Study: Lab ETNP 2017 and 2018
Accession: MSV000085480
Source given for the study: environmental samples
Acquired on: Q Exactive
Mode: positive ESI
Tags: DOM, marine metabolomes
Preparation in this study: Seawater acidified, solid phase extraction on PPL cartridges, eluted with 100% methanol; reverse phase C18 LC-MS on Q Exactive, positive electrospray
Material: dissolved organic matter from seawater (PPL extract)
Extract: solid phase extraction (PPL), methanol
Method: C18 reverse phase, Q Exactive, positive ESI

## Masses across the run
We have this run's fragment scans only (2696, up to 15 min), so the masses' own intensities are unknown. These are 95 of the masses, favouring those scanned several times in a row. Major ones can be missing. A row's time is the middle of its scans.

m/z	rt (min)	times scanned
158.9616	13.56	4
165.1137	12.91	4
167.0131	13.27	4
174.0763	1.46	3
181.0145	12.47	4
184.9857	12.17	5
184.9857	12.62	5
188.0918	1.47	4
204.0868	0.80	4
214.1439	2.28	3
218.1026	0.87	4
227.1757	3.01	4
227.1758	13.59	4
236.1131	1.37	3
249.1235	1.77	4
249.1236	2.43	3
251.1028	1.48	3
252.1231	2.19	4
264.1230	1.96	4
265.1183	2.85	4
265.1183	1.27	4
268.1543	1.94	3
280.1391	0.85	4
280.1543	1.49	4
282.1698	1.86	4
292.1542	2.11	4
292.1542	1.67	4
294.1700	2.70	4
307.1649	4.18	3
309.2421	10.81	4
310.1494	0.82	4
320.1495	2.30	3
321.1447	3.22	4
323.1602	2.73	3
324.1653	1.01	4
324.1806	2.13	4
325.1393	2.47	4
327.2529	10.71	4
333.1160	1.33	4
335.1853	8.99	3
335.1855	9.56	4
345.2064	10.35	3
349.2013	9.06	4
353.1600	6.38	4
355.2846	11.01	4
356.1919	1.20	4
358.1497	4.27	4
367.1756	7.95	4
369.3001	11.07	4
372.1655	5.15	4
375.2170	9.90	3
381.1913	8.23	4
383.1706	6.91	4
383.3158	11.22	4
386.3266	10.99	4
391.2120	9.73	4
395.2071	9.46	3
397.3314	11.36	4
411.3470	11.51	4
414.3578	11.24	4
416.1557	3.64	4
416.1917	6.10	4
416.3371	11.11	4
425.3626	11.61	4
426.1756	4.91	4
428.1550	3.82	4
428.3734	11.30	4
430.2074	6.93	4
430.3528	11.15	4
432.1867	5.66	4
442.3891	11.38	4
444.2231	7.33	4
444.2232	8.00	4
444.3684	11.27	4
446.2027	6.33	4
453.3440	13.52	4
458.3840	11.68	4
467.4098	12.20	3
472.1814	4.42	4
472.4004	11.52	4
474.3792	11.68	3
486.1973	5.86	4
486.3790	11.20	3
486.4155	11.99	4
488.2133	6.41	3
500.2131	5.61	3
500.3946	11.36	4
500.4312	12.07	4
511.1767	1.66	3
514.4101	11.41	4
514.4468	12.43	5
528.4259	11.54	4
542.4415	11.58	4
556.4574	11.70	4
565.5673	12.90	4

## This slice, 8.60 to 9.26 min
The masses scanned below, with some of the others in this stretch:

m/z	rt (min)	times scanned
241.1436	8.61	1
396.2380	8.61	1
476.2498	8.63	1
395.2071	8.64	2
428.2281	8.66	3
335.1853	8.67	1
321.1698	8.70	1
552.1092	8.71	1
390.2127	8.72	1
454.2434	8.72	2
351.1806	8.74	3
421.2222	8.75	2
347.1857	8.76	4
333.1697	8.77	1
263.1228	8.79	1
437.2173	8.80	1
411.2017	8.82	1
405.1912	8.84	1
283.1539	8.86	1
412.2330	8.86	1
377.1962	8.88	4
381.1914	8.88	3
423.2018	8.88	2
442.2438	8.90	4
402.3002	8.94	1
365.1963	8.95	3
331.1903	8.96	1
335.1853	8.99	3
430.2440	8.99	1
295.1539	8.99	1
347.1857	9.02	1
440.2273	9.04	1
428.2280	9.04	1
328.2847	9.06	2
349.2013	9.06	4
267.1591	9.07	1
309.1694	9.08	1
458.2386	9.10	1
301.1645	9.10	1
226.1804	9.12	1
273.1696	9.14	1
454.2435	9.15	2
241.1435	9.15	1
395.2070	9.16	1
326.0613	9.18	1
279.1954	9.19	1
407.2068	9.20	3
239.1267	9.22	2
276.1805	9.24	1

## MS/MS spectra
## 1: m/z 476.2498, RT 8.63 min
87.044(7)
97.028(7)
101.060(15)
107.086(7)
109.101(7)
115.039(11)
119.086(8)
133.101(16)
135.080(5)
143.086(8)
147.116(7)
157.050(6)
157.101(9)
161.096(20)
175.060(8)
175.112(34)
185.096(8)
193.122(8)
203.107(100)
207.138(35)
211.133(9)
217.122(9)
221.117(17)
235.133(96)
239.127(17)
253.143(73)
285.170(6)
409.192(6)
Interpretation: C22H38NO10+; most likely C22H34O10 as [M+NH4]+. No structure assigned.

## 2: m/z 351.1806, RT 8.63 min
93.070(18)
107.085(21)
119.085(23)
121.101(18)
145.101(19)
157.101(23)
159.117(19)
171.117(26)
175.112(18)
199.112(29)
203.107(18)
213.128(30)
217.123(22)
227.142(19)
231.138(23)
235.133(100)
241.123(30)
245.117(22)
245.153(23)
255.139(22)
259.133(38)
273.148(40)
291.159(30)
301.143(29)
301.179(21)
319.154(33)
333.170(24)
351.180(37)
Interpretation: Composition C19H27O6+; not identified further.

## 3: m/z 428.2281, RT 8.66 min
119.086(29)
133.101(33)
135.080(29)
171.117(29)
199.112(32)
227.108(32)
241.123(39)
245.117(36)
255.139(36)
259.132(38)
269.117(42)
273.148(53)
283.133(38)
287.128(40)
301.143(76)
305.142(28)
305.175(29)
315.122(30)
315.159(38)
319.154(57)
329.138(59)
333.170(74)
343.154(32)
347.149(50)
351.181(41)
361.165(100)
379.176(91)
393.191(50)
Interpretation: C21H34NO8+; most likely C21H30O8 as [M+NH4]+. No structure assigned.

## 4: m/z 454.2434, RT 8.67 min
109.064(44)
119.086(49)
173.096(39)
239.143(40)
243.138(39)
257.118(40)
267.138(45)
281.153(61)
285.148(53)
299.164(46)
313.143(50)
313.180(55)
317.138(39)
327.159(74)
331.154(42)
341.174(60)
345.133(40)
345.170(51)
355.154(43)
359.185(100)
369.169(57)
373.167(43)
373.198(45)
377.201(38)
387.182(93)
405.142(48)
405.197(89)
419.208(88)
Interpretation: C23H36NO8+; most likely C23H32O8 as [M+NH4]+. No structure assigned.

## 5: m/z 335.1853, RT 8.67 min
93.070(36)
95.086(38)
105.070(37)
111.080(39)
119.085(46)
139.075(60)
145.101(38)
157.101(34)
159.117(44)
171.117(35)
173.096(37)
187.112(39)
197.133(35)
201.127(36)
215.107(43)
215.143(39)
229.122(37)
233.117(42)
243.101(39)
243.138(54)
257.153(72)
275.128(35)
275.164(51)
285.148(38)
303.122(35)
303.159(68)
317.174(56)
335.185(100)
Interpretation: Composition C19H27O5+; not identified further.

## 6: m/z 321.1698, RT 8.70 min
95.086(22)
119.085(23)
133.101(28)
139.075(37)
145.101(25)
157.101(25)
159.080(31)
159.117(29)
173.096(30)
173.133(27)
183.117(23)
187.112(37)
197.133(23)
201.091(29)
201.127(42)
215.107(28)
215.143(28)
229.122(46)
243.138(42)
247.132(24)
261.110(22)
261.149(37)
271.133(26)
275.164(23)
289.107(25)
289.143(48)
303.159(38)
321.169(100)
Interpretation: Composition C18H25O5+; not identified further.

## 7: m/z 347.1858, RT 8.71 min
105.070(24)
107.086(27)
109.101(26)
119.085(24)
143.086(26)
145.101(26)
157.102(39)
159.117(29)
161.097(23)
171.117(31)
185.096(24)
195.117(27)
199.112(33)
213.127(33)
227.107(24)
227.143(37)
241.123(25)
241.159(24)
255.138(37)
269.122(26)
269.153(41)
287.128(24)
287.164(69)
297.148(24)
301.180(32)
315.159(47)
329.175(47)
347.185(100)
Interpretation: Composition C20H27O5+; not identified further.

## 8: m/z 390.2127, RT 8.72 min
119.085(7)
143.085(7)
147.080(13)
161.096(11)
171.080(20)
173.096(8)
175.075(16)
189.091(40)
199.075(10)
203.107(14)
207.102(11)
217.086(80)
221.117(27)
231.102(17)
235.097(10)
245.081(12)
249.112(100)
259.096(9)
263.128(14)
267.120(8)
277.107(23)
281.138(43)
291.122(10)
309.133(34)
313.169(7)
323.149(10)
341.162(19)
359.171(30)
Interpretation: Mass differences fit CH5N to 359.171. Tentative composition C18H32NO8+.

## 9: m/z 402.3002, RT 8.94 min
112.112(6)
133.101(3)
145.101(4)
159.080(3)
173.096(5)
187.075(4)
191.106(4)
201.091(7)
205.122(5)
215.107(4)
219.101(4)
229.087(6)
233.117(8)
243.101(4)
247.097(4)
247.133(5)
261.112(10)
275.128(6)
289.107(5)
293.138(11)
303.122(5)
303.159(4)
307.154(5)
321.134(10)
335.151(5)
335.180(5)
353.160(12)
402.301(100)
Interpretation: Tentative composition C25H40NO3+.

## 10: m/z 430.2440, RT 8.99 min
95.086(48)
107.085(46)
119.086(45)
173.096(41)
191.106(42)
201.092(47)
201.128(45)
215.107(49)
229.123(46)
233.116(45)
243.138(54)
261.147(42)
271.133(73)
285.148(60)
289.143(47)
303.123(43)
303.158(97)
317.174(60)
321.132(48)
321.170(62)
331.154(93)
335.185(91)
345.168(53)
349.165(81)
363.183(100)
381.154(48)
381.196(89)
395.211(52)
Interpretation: C21H36NO8+; most likely C21H32O8 as [M+NH4]+. No structure assigned.

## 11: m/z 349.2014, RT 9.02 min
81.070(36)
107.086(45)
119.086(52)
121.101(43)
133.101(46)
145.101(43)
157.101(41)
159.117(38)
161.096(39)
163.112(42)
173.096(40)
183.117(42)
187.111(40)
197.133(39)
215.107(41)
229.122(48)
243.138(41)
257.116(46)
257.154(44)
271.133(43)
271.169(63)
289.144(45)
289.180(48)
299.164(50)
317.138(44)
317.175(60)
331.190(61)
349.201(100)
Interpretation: Composition C20H29O5+; not identified further.

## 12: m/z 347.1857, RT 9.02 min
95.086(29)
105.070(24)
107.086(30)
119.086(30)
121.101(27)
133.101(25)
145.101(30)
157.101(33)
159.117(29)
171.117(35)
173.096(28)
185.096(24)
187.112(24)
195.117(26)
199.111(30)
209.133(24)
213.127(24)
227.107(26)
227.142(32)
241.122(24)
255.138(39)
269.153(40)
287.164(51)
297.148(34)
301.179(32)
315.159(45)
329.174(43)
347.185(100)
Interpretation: Composition C20H27O5+; not identified further.

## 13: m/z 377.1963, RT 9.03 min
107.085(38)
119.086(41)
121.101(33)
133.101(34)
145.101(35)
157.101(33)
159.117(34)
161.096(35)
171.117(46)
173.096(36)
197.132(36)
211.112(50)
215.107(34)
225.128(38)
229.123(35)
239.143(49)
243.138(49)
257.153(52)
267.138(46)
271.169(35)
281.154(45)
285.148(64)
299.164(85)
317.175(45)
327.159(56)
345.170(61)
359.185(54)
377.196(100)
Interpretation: Composition C21H29O6+; not identified further. Class: Prenol lipids.

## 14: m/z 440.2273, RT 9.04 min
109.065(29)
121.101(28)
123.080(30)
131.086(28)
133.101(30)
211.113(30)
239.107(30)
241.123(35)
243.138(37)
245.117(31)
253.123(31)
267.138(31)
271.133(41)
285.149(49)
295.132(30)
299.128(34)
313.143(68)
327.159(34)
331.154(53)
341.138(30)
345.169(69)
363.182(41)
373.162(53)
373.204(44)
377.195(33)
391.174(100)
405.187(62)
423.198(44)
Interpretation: C22H34NO8+; most likely C22H30O8 as [M+NH4]+. No structure assigned.

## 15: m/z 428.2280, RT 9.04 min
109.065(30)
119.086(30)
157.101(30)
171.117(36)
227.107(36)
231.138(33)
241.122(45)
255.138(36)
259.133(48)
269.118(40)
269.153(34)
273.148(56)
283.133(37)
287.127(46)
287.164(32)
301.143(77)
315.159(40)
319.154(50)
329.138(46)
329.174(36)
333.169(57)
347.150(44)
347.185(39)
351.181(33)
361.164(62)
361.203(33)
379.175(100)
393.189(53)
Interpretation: C21H34NO8+; most likely C21H30O8 as [M+NH4]+. No structure assigned.

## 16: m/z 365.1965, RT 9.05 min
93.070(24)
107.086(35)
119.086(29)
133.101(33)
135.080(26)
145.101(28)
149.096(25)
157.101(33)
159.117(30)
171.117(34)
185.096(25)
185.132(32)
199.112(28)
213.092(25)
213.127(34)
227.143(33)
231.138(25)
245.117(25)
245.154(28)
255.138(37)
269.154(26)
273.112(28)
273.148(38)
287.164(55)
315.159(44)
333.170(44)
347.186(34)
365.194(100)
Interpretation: Composition C20H29O6+; not identified further.

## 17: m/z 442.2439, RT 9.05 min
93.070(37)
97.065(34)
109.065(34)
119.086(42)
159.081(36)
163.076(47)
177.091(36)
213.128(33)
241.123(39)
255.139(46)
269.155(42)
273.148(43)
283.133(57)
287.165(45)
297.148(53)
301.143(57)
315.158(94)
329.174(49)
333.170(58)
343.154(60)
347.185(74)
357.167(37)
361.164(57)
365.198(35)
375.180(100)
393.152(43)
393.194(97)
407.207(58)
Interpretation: C22H36NO8+; most likely C22H32O8 as [M+NH4]+. No structure assigned.

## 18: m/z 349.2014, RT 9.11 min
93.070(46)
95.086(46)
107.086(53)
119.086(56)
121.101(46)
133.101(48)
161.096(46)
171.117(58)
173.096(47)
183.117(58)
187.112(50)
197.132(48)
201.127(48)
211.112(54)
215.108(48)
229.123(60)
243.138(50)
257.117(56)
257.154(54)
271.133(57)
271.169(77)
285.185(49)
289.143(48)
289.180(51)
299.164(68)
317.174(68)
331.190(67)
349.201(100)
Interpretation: Composition C20H29O5+; not identified further.

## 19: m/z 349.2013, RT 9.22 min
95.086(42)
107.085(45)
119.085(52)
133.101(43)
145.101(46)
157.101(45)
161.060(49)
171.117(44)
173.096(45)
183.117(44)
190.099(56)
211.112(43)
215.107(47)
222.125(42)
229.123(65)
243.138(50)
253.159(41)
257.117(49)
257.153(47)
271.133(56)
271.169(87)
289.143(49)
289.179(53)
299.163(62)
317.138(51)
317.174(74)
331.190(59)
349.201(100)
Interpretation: Composition C20H29O5+; not identified further.

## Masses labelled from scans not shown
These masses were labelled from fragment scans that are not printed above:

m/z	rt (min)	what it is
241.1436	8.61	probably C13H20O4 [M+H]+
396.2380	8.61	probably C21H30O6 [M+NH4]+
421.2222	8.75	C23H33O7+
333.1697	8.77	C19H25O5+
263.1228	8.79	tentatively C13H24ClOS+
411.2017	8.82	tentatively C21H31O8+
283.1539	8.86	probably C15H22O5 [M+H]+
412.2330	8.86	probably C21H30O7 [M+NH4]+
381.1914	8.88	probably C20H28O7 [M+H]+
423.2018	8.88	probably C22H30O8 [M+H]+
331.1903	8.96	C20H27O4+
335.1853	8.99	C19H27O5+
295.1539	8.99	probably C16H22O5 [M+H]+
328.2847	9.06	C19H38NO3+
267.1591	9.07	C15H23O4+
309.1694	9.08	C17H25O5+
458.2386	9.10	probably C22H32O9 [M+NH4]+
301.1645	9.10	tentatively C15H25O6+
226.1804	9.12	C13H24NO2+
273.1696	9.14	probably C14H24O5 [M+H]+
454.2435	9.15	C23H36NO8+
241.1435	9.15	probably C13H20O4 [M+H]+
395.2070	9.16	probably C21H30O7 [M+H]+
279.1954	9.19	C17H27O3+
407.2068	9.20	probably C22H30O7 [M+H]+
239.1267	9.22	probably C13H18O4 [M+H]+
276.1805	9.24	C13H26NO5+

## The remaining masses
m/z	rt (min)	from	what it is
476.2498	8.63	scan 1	probably C22H34O10 [M+NH4]+
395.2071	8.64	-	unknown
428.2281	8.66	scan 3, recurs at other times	probably C21H30O8 [M+NH4]+ (perhaps background, or a peak's tail)
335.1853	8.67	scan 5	C19H27O5+
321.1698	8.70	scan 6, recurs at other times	C18H25O5+ (perhaps background, or a peak's tail)
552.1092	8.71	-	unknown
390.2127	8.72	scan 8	tentatively C18H32NO8+
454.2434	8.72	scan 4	probably C23H32O8 [M+NH4]+
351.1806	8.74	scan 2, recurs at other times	C19H27O6+ (perhaps background, or a peak's tail)
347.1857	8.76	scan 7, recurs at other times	C20H27O5+ (perhaps background, or a peak's tail)
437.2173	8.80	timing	probably [M+H]+ of the molecule that gives 454.2434 (C23H32O8)
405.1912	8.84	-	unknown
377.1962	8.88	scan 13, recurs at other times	C21H29O6+ (perhaps background, or a peak's tail)
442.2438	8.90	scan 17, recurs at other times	probably C22H32O8 [M+NH4]+ (perhaps background, or a peak's tail)
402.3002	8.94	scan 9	tentatively C25H40NO3+
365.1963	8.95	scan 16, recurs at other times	C20H29O6+ (perhaps background, or a peak's tail)
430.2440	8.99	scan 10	probably C21H32O8 [M+NH4]+
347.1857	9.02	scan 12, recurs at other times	C20H27O5+ (perhaps background, or a peak's tail)
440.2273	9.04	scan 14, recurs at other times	probably C22H30O8 [M+NH4]+ (perhaps background, or a peak's tail)
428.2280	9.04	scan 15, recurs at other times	probably C21H30O8 [M+NH4]+ (perhaps background, or a peak's tail)
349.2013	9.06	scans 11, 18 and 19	C20H29O5+
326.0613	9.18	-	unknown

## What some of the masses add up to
- At 8.72 min, 2 masses probably come from one molecule, C23H32O8: 454.2434 [M+NH4]+ and 437.2173 [M+H]+.